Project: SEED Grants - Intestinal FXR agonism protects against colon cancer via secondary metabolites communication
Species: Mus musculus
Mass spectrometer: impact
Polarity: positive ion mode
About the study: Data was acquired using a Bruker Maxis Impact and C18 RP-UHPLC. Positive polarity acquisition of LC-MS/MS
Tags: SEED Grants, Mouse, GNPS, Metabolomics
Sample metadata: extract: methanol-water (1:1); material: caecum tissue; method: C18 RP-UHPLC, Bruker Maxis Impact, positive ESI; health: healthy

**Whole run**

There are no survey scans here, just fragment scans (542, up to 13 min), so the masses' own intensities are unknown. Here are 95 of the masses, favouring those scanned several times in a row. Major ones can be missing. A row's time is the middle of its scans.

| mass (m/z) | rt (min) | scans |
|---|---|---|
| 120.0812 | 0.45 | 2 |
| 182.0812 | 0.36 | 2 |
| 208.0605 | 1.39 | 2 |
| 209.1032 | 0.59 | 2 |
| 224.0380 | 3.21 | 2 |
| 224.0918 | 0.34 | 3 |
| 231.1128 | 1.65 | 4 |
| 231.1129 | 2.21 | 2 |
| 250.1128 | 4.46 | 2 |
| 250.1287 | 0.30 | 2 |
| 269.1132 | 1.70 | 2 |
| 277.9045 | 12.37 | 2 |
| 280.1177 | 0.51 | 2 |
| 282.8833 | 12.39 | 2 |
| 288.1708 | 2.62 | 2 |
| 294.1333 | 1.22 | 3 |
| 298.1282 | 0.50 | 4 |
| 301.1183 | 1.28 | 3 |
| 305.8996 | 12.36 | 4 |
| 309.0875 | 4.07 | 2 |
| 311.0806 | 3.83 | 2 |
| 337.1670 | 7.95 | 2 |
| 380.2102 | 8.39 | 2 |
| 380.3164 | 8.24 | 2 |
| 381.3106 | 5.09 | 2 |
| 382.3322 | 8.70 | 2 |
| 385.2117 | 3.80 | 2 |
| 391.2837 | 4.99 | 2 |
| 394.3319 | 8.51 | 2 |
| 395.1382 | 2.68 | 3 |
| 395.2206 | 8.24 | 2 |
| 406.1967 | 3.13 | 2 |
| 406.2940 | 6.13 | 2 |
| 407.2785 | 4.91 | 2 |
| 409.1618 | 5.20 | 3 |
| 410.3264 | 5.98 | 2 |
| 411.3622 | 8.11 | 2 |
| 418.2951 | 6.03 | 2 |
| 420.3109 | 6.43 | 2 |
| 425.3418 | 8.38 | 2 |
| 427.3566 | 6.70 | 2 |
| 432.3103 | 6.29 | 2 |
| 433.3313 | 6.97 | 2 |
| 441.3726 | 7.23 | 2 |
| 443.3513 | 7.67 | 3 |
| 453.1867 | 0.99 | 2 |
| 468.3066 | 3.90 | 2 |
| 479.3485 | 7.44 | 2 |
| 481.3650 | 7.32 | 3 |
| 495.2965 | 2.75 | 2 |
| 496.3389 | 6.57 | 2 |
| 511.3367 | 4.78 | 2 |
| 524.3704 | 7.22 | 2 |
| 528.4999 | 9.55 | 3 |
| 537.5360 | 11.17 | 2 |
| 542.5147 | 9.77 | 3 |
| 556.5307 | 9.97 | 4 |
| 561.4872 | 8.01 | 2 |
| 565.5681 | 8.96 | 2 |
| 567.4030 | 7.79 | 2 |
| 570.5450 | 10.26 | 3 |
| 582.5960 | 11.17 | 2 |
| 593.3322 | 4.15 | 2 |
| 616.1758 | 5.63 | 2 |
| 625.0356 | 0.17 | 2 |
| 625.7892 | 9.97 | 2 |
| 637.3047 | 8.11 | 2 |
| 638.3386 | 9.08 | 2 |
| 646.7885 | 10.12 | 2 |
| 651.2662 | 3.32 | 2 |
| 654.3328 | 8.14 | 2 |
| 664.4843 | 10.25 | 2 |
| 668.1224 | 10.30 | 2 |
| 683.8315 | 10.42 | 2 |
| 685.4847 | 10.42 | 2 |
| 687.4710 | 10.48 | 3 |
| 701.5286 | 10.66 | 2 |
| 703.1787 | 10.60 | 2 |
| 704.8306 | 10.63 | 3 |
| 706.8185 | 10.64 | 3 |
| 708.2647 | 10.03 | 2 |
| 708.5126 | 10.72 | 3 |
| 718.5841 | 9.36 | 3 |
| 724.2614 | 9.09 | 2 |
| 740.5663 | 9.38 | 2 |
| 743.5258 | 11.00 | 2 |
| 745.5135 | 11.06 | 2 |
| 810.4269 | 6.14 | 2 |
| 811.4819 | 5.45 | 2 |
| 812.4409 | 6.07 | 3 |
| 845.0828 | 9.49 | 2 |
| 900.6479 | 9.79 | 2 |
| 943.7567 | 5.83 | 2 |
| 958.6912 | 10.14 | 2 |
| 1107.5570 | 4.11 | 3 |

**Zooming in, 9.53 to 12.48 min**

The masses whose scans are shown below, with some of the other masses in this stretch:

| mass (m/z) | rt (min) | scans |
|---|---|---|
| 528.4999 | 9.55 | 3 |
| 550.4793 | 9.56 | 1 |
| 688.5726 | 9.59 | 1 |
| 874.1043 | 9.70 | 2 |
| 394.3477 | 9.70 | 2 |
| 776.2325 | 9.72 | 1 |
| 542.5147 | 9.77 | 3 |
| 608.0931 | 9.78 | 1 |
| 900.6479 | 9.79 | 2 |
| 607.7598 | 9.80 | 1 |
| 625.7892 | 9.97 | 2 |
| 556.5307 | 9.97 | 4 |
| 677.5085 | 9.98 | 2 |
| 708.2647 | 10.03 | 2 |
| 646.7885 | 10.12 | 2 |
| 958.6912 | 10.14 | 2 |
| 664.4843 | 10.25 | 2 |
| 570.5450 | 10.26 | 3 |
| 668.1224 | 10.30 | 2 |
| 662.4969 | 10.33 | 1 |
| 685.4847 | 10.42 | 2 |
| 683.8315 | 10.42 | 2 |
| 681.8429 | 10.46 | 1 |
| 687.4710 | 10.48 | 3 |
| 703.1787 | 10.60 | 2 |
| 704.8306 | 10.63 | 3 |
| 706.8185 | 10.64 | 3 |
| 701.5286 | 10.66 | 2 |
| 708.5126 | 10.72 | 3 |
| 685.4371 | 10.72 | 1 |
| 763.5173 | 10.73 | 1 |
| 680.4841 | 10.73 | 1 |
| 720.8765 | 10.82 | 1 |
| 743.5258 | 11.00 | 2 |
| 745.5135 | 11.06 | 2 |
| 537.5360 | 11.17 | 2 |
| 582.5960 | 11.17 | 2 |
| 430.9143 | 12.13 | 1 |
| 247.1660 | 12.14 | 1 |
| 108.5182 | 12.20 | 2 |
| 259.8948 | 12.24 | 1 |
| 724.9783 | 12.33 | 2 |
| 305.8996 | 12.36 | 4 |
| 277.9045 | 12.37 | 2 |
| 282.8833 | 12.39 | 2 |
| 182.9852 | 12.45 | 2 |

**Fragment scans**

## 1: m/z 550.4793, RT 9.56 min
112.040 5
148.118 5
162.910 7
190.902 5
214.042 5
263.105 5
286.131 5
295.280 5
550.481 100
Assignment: The ion is C32H65NNaO4+. Another ion of the same compound would help confirm this.

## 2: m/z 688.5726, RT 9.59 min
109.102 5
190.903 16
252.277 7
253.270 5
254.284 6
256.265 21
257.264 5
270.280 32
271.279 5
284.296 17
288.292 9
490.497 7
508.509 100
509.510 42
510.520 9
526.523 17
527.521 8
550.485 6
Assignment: C39H78NO8+; most likely C39H77NO8 as [M+H]+. No structure assigned. Estimated probability 0.91.
Assigned peaks:
109.102 C8H13+
254.284 C17H36N+
256.265 C16H34NO+
270.280 C17H36NO+
284.296 C18H38NO+
490.497 C33H64NO+
508.509 C33H66NO2+
527.521 C37H67O+

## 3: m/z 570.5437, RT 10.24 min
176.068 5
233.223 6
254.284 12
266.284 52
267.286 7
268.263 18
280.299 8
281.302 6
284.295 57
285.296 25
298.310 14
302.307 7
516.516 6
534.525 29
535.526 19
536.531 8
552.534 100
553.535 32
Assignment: A weak lead: Cer 35:0;O3, C35H71NO4, [M+H]+. Estimated probability 0.51.
Assigned peaks:
254.284 C17H36N+
266.284 C18H36N+
268.263 C17H34NO+
280.299 C19H38N+
284.295 C18H38NO+
298.310 C19H40NO+
516.516 C35H66NO+ (3 H2O lost)
534.525 C35H68NO2+ (2 H2O lost)
552.534 C35H70NO3+ (H2O lost)

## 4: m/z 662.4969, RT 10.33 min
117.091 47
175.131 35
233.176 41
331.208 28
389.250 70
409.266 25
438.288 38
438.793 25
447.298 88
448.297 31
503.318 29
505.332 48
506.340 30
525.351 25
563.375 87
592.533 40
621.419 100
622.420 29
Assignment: Best ion formula, uncertain: C40H64N5O3+. A better scan would help confirm this.

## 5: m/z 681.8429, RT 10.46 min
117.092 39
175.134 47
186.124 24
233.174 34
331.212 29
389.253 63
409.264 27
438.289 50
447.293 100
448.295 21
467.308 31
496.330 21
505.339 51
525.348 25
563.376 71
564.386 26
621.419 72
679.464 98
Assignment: Small ions: 117.092 C6H13O2+.

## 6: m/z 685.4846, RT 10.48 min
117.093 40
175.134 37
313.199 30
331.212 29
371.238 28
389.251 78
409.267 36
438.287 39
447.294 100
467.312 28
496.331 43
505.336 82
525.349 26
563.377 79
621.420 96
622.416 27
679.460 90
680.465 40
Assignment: Unassigned.

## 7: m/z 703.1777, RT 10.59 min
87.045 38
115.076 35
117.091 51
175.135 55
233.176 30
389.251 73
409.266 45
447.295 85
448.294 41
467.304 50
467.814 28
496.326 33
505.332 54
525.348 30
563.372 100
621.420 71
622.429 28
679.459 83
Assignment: Small ions: 117.091 C6H13O2+, 115.076 C6H11O2+.

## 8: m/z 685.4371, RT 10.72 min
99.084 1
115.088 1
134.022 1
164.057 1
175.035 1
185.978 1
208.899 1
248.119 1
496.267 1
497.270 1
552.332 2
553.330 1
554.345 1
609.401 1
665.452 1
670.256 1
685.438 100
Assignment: Best ion formula, uncertain: C42H63NaO4P+. Another ion of the same compound would help confirm this.

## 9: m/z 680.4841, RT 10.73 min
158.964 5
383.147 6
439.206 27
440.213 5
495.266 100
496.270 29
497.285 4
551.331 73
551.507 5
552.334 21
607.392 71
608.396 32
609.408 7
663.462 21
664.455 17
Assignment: Likely Tris(2,4-di-tert-butylphenyl)phosphate, CC(C)(C)c1ccc(OP(=O)(Oc2ccc(C(C)(C)C)cc2C(C)(C)C)Oc2ccc(C(C)(C)C)cc2C(C)(C)C)c(C(C)(C)C)c1 (C42H63O4P, [M+NH4]+). Estimated probability 0.79. Likely class: Organic phosphoric acids and derivatives.
Assigned peaks:
439.206 C26H32O4P+
495.266 C30H40O4P+
551.331 C34H48O4P+
607.392 C38H56O4P+ (C4H11N lost)
609.408 C38H58O4P+ (C4H9N lost)
Possible structures for C42H63O4P [M+NH4]+ (probability):
Tris(2,4-di-tert-butylphenyl)phosphate, CC(C)(C)c1ccc(OP(=O)(Oc2ccc(C(C)(C)C)cc2C(C)(C)C)Oc2ccc(C(C)(C)C)cc2C(C)(C)C)c(C(C)(C)C)c1 (0.79)
not listed (0.21)

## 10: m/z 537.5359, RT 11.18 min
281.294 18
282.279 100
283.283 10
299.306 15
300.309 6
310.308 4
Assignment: C34H69N2O2+; most likely C34H68N2O2 as [M+H]+. No structure assigned. A better scan would help confirm this. Estimated probability 0.93.
Assigned peaks:
281.294 C18H37N2+
282.279 C18H36NO+
299.306 C18H39N2O+
Possible structures for C34H68N2O2 [M+H]+ (probability):
N-[2-(hexadecanoylamino)ethyl]hexadecanamide, CCCCCCCCCCCCCCCC(=O)NCCNC(=O)CCCCCCCCCCCCCCC (0.45)
not listed (0.55)

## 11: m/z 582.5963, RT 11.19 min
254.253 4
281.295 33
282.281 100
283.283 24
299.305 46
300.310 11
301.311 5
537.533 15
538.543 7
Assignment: Best ion formula, uncertain: C36H76N3O2+.

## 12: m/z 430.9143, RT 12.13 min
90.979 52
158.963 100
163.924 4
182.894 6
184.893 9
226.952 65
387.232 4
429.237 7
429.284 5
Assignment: Likely salt cluster ion. Estimated probability 0.84.

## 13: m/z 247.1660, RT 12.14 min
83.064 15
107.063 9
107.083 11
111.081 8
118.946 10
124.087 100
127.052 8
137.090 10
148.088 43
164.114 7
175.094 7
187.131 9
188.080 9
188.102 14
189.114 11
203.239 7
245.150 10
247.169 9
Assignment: The ion is C12H19N6+. A better scan would help confirm this. Estimated probability 0.95.
Assigned peaks:
124.087 C6H10N3+
148.088 C8H10N3+ (C4H9N3 lost)
189.114 C10H13N4+ (C2H6N2 lost)
247.169 precursor

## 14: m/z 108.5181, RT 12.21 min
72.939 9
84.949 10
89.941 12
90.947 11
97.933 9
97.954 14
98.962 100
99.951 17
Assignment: Likely inorganic or metal-containing ion. Estimated probability 0.80.

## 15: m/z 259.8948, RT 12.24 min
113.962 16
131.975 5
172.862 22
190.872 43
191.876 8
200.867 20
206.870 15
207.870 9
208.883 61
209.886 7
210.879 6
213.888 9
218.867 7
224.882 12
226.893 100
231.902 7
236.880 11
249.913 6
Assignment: Likely inorganic or metal-containing ion. Estimated probability 0.80.

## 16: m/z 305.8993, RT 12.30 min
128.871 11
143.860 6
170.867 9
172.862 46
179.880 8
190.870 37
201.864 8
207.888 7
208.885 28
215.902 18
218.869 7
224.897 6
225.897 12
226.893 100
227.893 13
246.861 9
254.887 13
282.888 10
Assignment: Likely inorganic or metal-containing ion. Estimated probability 0.80.

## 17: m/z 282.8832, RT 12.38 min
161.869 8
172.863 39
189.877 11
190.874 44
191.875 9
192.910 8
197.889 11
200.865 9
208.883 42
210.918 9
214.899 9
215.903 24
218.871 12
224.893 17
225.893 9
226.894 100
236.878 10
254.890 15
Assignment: Likely inorganic or metal-containing ion. Estimated probability 0.80.

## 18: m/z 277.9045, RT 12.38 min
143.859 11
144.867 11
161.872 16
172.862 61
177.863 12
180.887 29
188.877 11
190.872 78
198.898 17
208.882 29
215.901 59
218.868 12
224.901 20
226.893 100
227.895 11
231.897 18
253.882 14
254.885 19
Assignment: Likely inorganic or metal-containing ion. Estimated probability 0.80.

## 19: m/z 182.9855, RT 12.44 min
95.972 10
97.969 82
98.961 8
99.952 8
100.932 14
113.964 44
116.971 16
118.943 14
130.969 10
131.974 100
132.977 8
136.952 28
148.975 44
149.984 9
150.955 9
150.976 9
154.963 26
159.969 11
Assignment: Likely inorganic or metal-containing ion. Estimated probability 0.80.

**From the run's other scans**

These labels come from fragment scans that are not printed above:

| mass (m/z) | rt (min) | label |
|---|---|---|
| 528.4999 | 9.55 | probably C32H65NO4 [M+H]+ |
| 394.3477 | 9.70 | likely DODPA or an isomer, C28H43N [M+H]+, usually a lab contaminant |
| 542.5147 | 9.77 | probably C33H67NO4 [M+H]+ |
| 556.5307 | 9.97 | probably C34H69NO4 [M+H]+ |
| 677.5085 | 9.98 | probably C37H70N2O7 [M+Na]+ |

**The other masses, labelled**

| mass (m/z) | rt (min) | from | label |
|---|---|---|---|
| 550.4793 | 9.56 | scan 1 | probably C32H65NNaO4+ |
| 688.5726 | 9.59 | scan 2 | probably C39H77NO8 [M+H]+ |
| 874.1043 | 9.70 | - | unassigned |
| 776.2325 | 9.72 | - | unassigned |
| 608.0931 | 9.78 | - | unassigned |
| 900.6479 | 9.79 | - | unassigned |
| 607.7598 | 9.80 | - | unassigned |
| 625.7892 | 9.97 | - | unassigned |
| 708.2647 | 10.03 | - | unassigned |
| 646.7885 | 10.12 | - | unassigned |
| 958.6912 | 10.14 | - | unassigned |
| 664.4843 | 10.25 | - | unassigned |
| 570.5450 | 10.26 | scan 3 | tentatively Cer 35:0;O3, C35H71NO4 [M+H]+ |
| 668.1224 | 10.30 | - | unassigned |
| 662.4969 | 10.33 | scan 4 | tentatively C40H64N5O3+ |
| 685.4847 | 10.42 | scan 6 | unassigned |
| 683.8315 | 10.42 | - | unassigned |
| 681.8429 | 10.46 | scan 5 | unassigned |
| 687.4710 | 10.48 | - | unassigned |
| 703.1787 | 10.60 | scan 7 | unassigned |
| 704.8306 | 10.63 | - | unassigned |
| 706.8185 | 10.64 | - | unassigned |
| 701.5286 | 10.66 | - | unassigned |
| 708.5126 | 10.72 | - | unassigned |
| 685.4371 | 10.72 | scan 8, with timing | probably [M+Na]+ of the molecule that gives 680.4841 (likely Tris(2,4-di-tert-butylphenyl)phosphate), usually a lab contaminant |
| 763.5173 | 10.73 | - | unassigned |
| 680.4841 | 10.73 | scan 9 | likely Tris(2,4-di-tert-butylphenyl)phosphate, C42H63O4P [M+NH4]+, usually a lab contaminant |
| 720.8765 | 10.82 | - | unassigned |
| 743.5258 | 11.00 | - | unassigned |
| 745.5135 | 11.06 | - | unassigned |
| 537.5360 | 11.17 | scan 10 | probably C34H68N2O2 [M+H]+ |
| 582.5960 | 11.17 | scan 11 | tentatively C36H76N3O2+ |
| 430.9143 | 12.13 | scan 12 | probably a salt cluster ion |
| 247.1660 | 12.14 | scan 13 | probably C12H19N6+ |
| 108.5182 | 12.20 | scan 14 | probably an inorganic or metal-containing ion |
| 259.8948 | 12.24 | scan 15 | probably an inorganic or metal-containing ion |
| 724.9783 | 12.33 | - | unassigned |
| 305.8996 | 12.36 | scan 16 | probably an inorganic or metal-containing ion |
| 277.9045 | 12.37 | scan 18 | probably an inorganic or metal-containing ion |
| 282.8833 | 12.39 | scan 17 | probably an inorganic or metal-containing ion |
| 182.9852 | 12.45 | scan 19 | probably an inorganic or metal-containing ion |

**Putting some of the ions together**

- At 10.73 min, 2 masses probably come from one molecule, likely Tris(2,4-di-tert-butylphenyl)phosphate (C42H63O4P), usually a lab contaminant: 680.4841 [M+NH4]+ and 685.4371 [M+Na]+.